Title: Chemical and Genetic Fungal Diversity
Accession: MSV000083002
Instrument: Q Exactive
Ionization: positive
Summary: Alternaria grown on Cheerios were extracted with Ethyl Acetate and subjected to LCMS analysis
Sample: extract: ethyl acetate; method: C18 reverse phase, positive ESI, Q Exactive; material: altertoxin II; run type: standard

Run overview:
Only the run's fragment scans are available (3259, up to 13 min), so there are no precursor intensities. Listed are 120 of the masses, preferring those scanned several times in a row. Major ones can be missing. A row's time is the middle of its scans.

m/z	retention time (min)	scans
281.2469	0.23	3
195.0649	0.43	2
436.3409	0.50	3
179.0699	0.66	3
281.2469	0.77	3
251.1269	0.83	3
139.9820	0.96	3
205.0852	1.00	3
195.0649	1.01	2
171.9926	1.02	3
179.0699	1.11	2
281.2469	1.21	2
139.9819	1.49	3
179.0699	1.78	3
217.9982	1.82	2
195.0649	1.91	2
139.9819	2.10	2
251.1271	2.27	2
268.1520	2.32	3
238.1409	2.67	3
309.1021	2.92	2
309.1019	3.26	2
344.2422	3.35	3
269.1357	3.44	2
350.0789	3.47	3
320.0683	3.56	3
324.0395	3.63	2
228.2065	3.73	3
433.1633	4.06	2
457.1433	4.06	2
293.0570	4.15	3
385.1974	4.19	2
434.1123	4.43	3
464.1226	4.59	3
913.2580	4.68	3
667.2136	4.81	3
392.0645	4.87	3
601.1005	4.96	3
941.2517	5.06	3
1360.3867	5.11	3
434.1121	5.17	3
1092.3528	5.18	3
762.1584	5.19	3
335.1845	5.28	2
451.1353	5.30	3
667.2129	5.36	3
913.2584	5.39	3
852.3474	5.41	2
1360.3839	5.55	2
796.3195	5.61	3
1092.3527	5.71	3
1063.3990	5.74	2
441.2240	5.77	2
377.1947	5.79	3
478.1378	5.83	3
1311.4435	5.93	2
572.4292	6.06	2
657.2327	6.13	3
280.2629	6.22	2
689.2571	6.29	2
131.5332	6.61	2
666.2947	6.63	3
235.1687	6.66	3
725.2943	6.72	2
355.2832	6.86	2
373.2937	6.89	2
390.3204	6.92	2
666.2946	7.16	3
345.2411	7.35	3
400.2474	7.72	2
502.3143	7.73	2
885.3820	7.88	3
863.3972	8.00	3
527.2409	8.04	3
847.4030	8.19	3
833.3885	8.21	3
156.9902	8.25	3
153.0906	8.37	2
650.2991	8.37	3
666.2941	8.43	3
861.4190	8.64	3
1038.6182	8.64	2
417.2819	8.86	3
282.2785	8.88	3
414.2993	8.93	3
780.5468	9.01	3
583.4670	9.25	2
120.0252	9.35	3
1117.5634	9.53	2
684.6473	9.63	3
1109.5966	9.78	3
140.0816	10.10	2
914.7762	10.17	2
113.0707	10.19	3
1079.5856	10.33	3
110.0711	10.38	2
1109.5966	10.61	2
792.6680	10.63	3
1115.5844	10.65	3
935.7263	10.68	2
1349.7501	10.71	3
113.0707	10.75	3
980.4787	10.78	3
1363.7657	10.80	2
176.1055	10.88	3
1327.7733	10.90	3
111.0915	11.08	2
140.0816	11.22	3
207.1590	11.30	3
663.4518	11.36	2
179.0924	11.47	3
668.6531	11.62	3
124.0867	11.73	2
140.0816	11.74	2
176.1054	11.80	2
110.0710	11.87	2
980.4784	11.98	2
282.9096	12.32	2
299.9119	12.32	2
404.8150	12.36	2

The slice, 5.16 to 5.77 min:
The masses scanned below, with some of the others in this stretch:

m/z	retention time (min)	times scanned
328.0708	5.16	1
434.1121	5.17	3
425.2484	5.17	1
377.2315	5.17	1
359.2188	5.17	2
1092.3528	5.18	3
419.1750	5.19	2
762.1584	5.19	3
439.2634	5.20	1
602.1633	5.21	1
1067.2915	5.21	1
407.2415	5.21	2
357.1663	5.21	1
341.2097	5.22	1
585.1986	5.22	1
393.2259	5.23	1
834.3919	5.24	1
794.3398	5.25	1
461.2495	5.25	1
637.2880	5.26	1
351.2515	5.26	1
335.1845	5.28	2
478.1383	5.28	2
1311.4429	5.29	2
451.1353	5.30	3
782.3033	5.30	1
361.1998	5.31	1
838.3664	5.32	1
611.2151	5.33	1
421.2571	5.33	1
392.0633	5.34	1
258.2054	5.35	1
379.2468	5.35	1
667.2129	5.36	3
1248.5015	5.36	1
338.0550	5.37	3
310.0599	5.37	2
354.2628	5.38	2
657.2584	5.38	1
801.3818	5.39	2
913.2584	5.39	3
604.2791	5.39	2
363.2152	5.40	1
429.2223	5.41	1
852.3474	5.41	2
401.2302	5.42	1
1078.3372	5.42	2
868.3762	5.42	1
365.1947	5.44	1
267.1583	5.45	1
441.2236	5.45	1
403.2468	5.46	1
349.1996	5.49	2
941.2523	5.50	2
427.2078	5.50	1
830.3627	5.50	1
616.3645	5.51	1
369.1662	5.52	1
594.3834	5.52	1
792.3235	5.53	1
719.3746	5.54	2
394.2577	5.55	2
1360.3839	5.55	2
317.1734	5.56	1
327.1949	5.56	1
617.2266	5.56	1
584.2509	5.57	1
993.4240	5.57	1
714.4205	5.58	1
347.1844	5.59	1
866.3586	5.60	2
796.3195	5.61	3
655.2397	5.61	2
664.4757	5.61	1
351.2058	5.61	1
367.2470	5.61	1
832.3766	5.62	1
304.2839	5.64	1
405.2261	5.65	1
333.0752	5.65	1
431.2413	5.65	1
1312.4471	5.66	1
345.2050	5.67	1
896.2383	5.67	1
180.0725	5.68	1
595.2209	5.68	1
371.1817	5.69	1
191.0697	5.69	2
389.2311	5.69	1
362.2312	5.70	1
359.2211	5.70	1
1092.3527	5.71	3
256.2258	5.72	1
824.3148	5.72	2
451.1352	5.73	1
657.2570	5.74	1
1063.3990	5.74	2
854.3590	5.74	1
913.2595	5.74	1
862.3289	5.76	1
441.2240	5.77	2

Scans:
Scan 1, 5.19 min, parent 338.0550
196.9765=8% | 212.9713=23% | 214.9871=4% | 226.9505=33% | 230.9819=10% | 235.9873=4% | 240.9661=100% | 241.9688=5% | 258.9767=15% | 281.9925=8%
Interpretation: Reads as inorganic or metal-containing ion. (p = 0.80)

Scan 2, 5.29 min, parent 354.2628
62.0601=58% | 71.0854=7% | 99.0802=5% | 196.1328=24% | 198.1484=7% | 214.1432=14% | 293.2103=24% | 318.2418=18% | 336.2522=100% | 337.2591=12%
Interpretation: A weak lead: NAE 18:3;O2, C20H35NO4, [M+H]+. (p = 0.79).
Fragment ions: 62.0601 = C2H8NO+ | 71.0854 = C5H11+ | 99.0802 = C6H11O+ | 196.1328 = C11H18NO2+ | 198.1484 = C11H20NO2+ | 214.1432 = C11H20NO3+ | 293.2103 = C18H29O3+ | 318.2418 = C20H32NO2+ | 336.2522 = C20H34NO3+ | 337.2591 = C20H35NO3+•

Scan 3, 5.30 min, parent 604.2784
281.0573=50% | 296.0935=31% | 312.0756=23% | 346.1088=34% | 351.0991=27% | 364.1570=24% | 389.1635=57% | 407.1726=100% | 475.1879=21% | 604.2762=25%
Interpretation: Formula candidates: C37H38N3O5+, score 0.09. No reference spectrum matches.

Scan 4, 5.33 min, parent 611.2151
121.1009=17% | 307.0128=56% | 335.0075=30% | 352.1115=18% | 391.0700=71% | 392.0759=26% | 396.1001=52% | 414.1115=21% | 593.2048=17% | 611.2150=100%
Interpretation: Neutral losses: H2O to 593.2048. Small ions: 121.1009 C9H13+. Formula candidates: C30H35N4O8S+, score 0.18. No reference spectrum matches.

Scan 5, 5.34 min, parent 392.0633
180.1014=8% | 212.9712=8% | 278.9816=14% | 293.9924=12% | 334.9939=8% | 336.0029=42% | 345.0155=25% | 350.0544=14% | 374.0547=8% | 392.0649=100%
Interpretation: Formula candidates: C14H20NO8P2+, score 0.40. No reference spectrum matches.

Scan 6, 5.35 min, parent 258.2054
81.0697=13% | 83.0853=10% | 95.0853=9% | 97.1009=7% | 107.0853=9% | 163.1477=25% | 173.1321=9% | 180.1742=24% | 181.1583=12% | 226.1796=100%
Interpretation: Ion C14H28NO3+, likely [M+H]+ of C14H27NO3; structure open. (p = 0.98). Class: Fatty Acyls.
Fragment ions: 81.0697 = C6H9+ | 83.0853 = C6H11+ | 95.0853 = C7H11+ | 97.1009 = C7H13+ | 107.0853 = C8H11+ | 163.1477 = C12H19+ | 173.1321 = C13H17+ | 180.1742 = C12H22N+ | 181.1583 = C12H21O+ | 226.1796 = C13H24NO2+
Ranked candidates for C14H27NO3 [M+H]+: COC(=O)CCCCCCCCCCCC(N)=O (in silico) 0.09 | 14-amino-14-oxotetradecanoic acid, NC(=O)CCCCCCCCCCCCC(=O)O (in silico) 0.03 | something else 0.88

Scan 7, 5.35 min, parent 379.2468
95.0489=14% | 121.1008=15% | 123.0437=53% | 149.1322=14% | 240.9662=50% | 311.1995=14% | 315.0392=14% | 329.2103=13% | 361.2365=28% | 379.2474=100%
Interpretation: Ion C22H35O5+, likely [M+H]+ of C22H34O5; structure open. (p = 0.94).
Fragment ions: 95.0489 = C6H7O+ | 121.1008 = C9H13+ | 123.0437 = C7H7O2+ | 149.1322 = C11H17+ | 311.1995 = C21H27O2+ | 329.2103 = C21H29O3+ | 361.2365 = C22H33O4+ | 379.2474 = precursor

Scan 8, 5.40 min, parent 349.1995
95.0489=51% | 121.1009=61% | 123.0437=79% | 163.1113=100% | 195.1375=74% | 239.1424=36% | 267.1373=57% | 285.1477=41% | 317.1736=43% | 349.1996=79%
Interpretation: Ion C20H29O5+, likely [M+H]+ of C20H28O5; structure open. (p = 0.92).
Fragment ions: 95.0489 = C6H7O+ | 121.1009 = C9H13+ | 123.0437 = C7H7O2+ | 163.1113 = C11H15O+ | 195.1375 = C12H19O2+ | 239.1424 = C17H19O+ | 267.1373 = C18H19O2+ | 285.1477 = C18H21O3+ | 317.1736 = C19H25O4+ | 349.1996 = precursor

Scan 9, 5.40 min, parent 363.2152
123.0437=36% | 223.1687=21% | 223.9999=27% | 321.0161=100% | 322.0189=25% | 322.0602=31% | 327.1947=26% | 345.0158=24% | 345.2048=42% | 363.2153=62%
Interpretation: Ion formula C21H31O5+; adduct and structure open. This scan alone may not settle the call.

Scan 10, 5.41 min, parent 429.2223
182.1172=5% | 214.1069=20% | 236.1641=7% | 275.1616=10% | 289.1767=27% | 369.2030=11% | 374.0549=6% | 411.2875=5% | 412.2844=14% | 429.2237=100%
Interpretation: Ion formula C23H34NaO6+; adduct and structure open. This scan alone may not settle the call.

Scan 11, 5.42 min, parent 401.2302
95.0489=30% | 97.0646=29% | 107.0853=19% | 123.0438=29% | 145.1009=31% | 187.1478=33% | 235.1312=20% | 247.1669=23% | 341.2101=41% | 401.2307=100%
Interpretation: Elutes with scan 7, and the two masses fit one molecule, C22H34O5, as [M+H]+ there and [M+Na]+ here. Without that clue: Ion formula C24H33O5+; adduct and structure open. (p = 0.94).
Fragment ions: 95.0489 = C6H7O+ | 97.0646 = C6H9O+ | 107.0853 = C8H11+ | 123.0438 = C7H7O2+ | 145.1009 = C11H13+ | 187.1478 = C14H19+ | 341.2101 = C22H29O3+ | 401.2307 = precursor

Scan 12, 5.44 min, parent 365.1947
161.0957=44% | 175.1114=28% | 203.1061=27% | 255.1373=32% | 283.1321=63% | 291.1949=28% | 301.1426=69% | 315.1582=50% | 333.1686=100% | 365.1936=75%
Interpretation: Ion C20H29O6+, likely [M+H]+ of C20H28O6; structure open. (p = 0.83).
Fragment ions: 161.0957 = C11H13O+ | 175.1114 = C12H15O+ | 203.1061 = C13H15O2+ | 255.1373 = C17H19O2+ | 283.1321 = C18H19O3+ | 291.1949 = C18H27O3+ | 301.1426 = C18H21O4+ | 315.1582 = C19H23O4+ | 333.1686 = C19H25O5+ | 365.1936 = precursor
Ranked candidates for C20H28O6 [M+H]+: COC(=O)CC1(CC=C(C)CCC=C(C)C(=O)OC)CC(=O)CCC1=O 0.14 | something else 0.86

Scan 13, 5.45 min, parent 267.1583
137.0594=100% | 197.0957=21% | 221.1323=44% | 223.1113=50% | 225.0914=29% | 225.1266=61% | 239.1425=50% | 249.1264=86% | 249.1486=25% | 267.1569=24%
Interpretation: Ion C15H23O4+, likely [M+H]+ of C15H22O4; structure open.

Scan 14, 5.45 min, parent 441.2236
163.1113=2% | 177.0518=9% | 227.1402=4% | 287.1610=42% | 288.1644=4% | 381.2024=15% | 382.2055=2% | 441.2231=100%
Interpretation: Ion C24H34NaO6+, likely [M+Na]+ of C24H34O6; structure open. (p = 0.98).
Fragment ions: 163.1113 = C11H15O+ | 177.0518 = C8H10NaO3+ | 227.1402 = C14H20NaO+ | 287.1610 = C16H24NaO3+ | 381.2024 = C22H30NaO4+ | 441.2231 = precursor

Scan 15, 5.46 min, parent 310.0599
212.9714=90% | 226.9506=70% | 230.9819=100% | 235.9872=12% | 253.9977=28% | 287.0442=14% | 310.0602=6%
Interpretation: Reads as inorganic or metal-containing ion. (p = 0.80)

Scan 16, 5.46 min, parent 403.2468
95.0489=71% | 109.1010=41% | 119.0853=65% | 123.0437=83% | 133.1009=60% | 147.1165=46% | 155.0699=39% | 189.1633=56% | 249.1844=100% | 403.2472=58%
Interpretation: Ion formula C24H35O5+; adduct and structure open. (p = 0.99). Class: Prenol lipids.
Fragment ions: 95.0489 = C6H7O+ | 109.1010 = C8H13+ | 119.0853 = C9H11+ | 123.0437 = C7H7O2+ | 133.1009 = C10H13+ | 147.1165 = C11H15+ | 155.0699 = C8H11O3+ | 189.1633 = C14H21+ | 249.1844 = C16H25O2+ | 403.2472 = precursor

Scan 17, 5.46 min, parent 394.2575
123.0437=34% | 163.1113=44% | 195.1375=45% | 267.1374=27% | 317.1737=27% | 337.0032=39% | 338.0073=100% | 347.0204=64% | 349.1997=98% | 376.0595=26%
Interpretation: Ion formula C22H36NO5+; adduct and structure open.

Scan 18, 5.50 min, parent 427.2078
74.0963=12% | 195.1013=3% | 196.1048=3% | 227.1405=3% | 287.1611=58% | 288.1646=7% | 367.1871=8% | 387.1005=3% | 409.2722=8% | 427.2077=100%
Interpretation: Ion C23H32NaO6+, likely [M+Na]+ of C23H32O6; structure open. This scan alone may not settle the call. (p = 0.88).
Fragment ions: 195.1013 = C11H15O3+ | 227.1405 = C14H20NaO+ | 287.1611 = C16H24NaO3+ | 367.1871 = C21H28NaO4+ | 427.2077 = precursor

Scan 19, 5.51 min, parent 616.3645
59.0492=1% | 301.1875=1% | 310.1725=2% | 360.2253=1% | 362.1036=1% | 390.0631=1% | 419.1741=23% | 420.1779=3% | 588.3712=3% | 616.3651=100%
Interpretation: Tentative composition C30H51N5NaO7+.

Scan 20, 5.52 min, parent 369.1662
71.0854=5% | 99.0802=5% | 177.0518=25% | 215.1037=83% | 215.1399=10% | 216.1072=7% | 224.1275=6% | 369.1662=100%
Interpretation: Tentative composition C20H26NaO5+. (p = 0.86).
Fragment ions: 71.0854 = C5H11+ | 99.0802 = C6H11O+ | 177.0518 = C8H10NaO3+ | 215.1037 = C12H16NaO2+ | 215.1399 = C13H20NaO+ | 369.1662 = precursor

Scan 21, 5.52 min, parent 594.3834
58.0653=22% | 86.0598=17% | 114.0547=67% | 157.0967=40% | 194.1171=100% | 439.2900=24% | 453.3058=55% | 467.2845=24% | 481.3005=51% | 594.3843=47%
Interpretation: Ion C30H52N5O7+, likely [M+H]+ of C30H51N5O7; structure open. (p = 0.97). Class: Peptidomimetics.
Fragment ions: 58.0653 = C3H8N+ | 86.0598 = C4H8NO+ | 114.0547 = C5H8NO2+ | 157.0967 = C7H13N2O2+ | 194.1171 = C11H16NO2+ | 439.2900 = C22H39N4O5+ | 453.3058 = C23H41N4O5+ | 467.2845 = C23H39N4O6+ | 481.3005 = C24H41N4O6+ | 594.3843 = precursor
Ranked candidates for C30H51N5O7 [M+H]+: Destruxin B, CCC(C)C1N=C(O)C2CCCN2C(=O)C(CC(C)C)OC(=O)CCN=C(O)C(C)N(C)C(=O)C(C(C)C)N(C)C1=O 0.10 | Bursaphelocide-B, CCC(C)C1N=C(O)C2CCCN2C(=O)C(C(C)CC)OC(=O)CCN=C(O)C(C)N(C)C(=O)C(C(C)C)N(C)C1=O 0.05 | something else 0.85

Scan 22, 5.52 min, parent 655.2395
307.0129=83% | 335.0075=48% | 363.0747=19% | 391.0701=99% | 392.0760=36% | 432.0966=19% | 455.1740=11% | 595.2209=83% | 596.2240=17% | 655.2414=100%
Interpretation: No confident formula. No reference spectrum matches.

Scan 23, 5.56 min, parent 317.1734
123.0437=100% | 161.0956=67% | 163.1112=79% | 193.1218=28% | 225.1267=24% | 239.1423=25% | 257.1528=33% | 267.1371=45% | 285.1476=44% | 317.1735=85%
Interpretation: Ion formula C19H25O4+; adduct and structure open. (p = 0.99).
Fragment ions: 123.0437 = C7H7O2+ | 161.0956 = C11H13O+ | 163.1112 = C11H15O+ | 193.1218 = C12H17O2+ | 225.1267 = C16H17O+ | 239.1423 = C17H19O+ | 257.1528 = C17H21O2+ | 267.1371 = C18H19O2+ | 285.1476 = C18H21O3+ | 317.1735 = precursor

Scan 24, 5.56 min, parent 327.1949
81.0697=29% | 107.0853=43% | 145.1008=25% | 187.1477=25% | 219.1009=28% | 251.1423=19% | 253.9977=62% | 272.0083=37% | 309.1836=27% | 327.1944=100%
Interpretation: Ion formula C21H27O3+; adduct and structure open. (p = 1.00). Class: Prenol lipids.
Fragment ions: 81.0697 = C6H9+ | 107.0853 = C8H11+ | 145.1008 = C11H13+ | 187.1477 = C14H19+ | 219.1009 = C13H15O3+ | 251.1423 = C18H19O+ | 309.1836 = C21H25O2+ | 327.1944 = precursor

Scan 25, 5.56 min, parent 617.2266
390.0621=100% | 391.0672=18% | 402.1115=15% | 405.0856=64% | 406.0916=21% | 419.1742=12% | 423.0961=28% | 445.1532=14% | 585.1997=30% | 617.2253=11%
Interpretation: Neutral losses: CH4O to 585.1997. Formula candidates: C37H33N2O7+, score 0.66; C29H37N4O9S+, score 0.12. If right, neutral C37H32N2O7, [M+H]+. Under C37H33N2O7+: fragment formulas: 585.1997 C36H29N2O6+, 445.1532 C29H21N2O3+, 423.0961 C25H15N2O5+, 419.1742 C28H23N2O2+, 405.0856 C25H13N2O4+, 402.1115 C27H16NO3+. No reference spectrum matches.

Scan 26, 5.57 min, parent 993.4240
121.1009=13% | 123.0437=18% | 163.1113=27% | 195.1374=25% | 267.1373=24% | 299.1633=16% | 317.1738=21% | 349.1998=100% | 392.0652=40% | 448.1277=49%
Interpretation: Tentative composition C56H65O16+. This ion alone may not settle the call. (p = 0.62).
Fragment ions: 121.1009 = C9H13+ | 123.0437 = C7H7O2+ | 163.1113 = C11H15O+ | 195.1374 = C12H19O2+ | 267.1373 = C18H19O2+ | 299.1633 = C19H23O3+ | 317.1738 = C19H25O4+ | 349.1998 = C20H29O5+ | 448.1277 = C29H20O5+•

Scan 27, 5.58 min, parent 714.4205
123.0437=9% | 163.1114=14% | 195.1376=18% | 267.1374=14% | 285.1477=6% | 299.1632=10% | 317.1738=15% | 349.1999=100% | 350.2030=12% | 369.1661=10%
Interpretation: Tentative composition C40H60NO10+. This ion alone may not settle the call. (p = 0.71).
Fragment ions: 123.0437 = C7H7O2+ | 163.1114 = C11H15O+ | 195.1376 = C12H19O2+ | 267.1374 = C18H19O2+ | 285.1477 = C18H21O3+ | 299.1632 = C19H23O3+ | 317.1738 = C19H25O4+ | 349.1999 = C20H29O5+

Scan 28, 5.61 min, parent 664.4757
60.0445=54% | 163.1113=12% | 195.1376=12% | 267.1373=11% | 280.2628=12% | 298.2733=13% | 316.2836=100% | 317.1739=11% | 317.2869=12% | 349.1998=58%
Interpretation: Formula candidates: C38H66NO8+, score 0.83. If right, neutral C38H65NO8, [M+H]+. Under C38H66NO8+: peaks explained: 349.1998 C20H29O5+, 317.1739 C19H25O4+, 316.2836 C18H38NO3+, 298.2733 C18H36NO2+, 280.2628 C18H34NO+, 267.1373 C18H19O2+, 195.1376 C12H19O2+, 163.1113 C11H15O+, 60.0445 C2H6NO+. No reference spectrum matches.

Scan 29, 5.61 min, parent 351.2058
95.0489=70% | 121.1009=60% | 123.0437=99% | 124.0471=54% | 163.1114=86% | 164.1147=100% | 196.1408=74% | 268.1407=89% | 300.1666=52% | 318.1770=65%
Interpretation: Small ions: 163.1114 C11H15O+, 123.0437 C7H7O2+, 121.1009 C9H13+, 95.0489 C6H7O+. No confident formula. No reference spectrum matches.

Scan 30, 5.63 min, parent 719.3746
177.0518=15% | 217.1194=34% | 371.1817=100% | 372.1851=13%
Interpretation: Tentative composition C40H56NaO10+. (p = 0.72).
Fragment ions: 177.0518 = C8H10NaO3+ | 217.1194 = C12H18NaO2+ | 371.1817 = C20H28NaO5+

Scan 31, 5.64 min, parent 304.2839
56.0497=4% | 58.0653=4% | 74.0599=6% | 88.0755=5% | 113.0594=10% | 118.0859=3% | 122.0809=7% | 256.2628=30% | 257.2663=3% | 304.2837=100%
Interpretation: Tentatively N,N-bis(2-hydroxyethyl)tridecan-1-amine oxide, CCCCCCCCCCCCC[N+]([O-])(CCO)CCO or a related isomer (C17H37NO3, [M+H]+). (p = 0.60). Class: Organonitrogen compounds.
Fragment ions: 56.0497 = C3H6N+ | 58.0653 = C3H8N+ | 74.0599 = C3H8NO+ | 88.0755 = C4H10NO+ | 113.0594 = C6H9O2+ | 118.0859 = C5H12NO2+ | 122.0809 = C4H12NO3+ | 256.2628 = C16H34NO+ | 304.2837 = precursor

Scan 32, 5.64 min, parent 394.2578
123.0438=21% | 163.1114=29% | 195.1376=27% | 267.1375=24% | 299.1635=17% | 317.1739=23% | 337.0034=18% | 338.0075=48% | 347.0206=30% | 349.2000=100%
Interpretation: Ion formula C22H36NO5+; adduct and structure open. (p = 0.93).
Fragment ions: 123.0438 = C7H7O2+ | 163.1114 = C11H15O+ | 195.1376 = C12H19O2+ | 299.1635 = C19H23O3+ | 317.1739 = C19H25O4+ | 349.2000 = C20H29O5+

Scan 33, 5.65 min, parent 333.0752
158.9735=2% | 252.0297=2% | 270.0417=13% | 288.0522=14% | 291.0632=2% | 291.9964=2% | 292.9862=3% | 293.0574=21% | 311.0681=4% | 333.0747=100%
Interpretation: Ion formula C20H13O5+; adduct and structure open. This scan alone may not settle the call.

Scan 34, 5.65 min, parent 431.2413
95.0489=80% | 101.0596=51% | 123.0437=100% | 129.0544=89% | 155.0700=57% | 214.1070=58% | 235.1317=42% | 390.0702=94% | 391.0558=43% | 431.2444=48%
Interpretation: Tentative composition C25H35O6+. (p = 0.68).
Fragment ions: 95.0489 = C6H7O+ | 101.0596 = C5H9O2+ | 123.0437 = C7H7O2+ | 129.0544 = C6H9O3+ | 155.0700 = C8H11O3+ | 235.1317 = C14H19O3+ | 431.2444 = precursor

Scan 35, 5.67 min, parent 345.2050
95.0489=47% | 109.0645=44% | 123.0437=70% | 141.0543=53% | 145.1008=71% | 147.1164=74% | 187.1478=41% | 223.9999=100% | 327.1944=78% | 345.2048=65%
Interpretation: Ion formula C21H29O4+; adduct and structure open. (p = 1.00).
Fragment ions: 95.0489 = C6H7O+ | 109.0645 = C7H9O+ | 123.0437 = C7H7O2+ | 141.0543 = C7H9O3+ | 145.1008 = C11H13+ | 147.1164 = C11H15+ | 187.1478 = C14H19+ | 327.1944 = C21H27O3+ | 345.2048 = precursor

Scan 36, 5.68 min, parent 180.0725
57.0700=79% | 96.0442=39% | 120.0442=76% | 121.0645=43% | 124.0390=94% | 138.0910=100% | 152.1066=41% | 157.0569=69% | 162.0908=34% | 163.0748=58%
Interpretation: Small ions: 96.0442 C5H6NO+, 57.0700 C4H9+. No confident formula. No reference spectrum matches.

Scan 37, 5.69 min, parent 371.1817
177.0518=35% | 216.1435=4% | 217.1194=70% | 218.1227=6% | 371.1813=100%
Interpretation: Ion C20H28NaO5+, likely [M+Na]+ of C20H28O5; structure open. (p = 0.90).
Fragment ions: 177.0518 = C8H10NaO3+ | 217.1194 = C12H18NaO2+ | 371.1813 = precursor

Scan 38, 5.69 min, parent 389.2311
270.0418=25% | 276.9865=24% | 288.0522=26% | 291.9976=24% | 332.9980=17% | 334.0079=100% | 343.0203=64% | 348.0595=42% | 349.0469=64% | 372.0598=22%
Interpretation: Ion formula C23H33O5+; adduct and structure open. This scan alone may not settle the call. Some main peaks are unassigned, so the spectrum may be mixed.

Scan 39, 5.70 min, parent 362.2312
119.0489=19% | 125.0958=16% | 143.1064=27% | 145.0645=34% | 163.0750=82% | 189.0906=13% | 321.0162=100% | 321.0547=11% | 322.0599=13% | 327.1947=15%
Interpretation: Tentative composition C21H32NO4+. This ion alone may not settle the call. (p = 0.79).
Fragment ions: 119.0489 = C8H7O+ | 125.0958 = C8H13O+ | 143.1064 = C8H15O2+ | 145.0645 = C10H9O+ | 163.0750 = C10H11O2+ | 189.0906 = C12H13O2+ | 327.1947 = C21H27O3+

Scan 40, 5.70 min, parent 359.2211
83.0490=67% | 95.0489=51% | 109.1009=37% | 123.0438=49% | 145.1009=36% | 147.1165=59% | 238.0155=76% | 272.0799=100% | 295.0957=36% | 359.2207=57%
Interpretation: Ion formula C22H31O4+; adduct and structure open. (p = 0.99).
Fragment ions: 83.0490 = C5H7O+ | 95.0489 = C6H7O+ | 109.1009 = C8H13+ | 123.0438 = C7H7O2+ | 145.1009 = C11H13+ | 147.1165 = C11H15+ | 359.2207 = precursor

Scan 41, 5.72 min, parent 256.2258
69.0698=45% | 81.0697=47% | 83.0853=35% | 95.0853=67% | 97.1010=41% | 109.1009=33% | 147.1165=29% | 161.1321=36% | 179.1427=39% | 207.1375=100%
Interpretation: Ion C15H30NO2+, likely [M+NH4]+ of C15H26O2; structure open. (p = 0.85).
Fragment ions: 69.0698 = C5H9+ | 81.0697 = C6H9+ | 83.0853 = C6H11+ | 95.0853 = C7H11+ | 97.1010 = C7H13+ | 109.1009 = C8H13+ | 161.1321 = C12H17+ | 179.1427 = C12H19O+

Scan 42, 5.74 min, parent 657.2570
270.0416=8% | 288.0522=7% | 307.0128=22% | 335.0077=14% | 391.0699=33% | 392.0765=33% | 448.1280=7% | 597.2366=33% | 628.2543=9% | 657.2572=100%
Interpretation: Neutral losses: C2H4O2 to 597.2366. No confident formula. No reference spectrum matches.

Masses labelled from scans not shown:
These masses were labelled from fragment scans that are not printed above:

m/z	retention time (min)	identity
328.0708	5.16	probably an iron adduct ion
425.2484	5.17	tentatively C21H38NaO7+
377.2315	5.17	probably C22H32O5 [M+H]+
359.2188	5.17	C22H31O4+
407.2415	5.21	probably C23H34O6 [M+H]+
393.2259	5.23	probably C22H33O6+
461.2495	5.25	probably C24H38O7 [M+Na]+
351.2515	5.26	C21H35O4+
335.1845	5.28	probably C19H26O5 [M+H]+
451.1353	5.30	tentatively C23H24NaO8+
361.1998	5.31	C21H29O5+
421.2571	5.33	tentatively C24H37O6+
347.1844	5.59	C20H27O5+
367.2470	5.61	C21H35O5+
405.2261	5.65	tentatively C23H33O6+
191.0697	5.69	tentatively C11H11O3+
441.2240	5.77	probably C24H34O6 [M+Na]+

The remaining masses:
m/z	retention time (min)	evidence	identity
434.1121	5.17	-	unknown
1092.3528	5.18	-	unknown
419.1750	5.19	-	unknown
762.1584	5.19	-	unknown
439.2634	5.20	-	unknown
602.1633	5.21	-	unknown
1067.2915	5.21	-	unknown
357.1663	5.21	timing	probably [M+Na]+ of the molecule that gives 335.1845 (C19H26O5)
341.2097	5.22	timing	probably [M+H-2H2O]+ of the molecule that gives 377.2315 (C22H32O5)
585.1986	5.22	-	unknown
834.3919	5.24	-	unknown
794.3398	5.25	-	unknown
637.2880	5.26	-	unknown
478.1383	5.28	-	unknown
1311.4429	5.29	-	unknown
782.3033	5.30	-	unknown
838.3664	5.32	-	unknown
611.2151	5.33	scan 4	unknown
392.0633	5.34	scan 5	unknown
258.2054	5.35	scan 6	probably C14H27NO3 [M+H]+
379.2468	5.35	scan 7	probably C22H34O5 [M+H]+
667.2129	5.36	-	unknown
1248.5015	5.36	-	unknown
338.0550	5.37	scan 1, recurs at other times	probably an inorganic or metal-containing ion (perhaps background, or a peak's tail)
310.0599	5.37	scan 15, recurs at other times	probably an inorganic or metal-containing ion (perhaps background, or a peak's tail)
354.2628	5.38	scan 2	tentatively NAE 18:3;O2, C20H35NO4 [M+H]+
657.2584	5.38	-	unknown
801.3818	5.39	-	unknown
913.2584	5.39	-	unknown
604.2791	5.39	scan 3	unknown
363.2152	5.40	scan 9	probably C21H31O5+
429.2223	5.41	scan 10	probably C23H34NaO6+
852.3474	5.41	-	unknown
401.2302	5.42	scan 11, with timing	C24H33O5+, though it may just be [M+Na]+ of the molecule that gives 379.2468 (C22H34O5)
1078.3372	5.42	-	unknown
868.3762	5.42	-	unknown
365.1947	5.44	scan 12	probably C20H28O6 [M+H]+
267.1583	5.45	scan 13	probably C15H22O4 [M+H]+
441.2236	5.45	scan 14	probably C24H34O6 [M+Na]+
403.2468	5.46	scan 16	C24H35O5+
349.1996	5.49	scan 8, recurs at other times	probably C20H28O5 [M+H]+ (perhaps background, or a peak's tail)
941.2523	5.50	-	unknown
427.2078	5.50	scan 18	probably C23H32O6 [M+Na]+
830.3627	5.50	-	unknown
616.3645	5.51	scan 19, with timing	probably [M+Na]+ of the molecule that gives 594.3834 (C30H51N5O7)
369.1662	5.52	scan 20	tentatively C20H26NaO5+
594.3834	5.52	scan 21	probably C30H51N5O7 [M+H]+
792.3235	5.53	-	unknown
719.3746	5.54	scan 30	tentatively C40H56NaO10+
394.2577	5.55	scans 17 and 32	probably C22H36NO5+
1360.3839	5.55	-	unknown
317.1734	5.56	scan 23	C19H25O4+
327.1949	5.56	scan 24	C21H27O3+
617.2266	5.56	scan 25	unknown
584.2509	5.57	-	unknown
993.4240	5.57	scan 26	tentatively C56H65O16+
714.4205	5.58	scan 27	tentatively C40H60NO10+
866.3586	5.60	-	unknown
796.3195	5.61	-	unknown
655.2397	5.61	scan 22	unknown
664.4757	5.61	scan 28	unknown
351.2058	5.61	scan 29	unknown
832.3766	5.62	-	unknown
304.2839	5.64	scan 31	tentatively N,N-bis(2-hydroxyethyl)tridecan-1-amine oxide or an isomer, C17H37NO3 [M+H]+, usually a lab contaminant
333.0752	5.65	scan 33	probably C20H13O5+
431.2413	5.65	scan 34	tentatively C25H35O6+
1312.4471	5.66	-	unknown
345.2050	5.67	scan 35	C21H29O4+
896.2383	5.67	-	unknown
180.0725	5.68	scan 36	unknown
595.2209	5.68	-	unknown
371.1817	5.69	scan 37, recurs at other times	probably C20H28O5 [M+Na]+ (perhaps background, or a peak's tail)
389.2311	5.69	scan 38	probably C23H33O5+ (the spectrum may be mixed)
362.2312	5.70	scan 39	tentatively C21H32NO4+
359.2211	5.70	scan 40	C22H31O4+
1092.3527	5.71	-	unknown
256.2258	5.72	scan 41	probably C15H26O2 [M+NH4]+
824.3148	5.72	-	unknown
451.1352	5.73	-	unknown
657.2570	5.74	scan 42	unknown
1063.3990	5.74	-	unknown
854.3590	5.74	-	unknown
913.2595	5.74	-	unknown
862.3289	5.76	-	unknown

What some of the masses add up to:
- At 5.17 min, 2 masses probably come from one molecule, C22H32O5: 377.2315 [M+H]+ and 341.2097 [M+H-2H2O]+.
- At 5.28 min, 2 masses probably come from one molecule, C19H26O5: 335.1845 [M+H]+ and 357.1663 [M+Na]+.
- At 5.52 min, 2 masses probably come from one molecule, C30H51N5O7: 594.3834 [M+H]+ and 616.3645 [M+Na]+.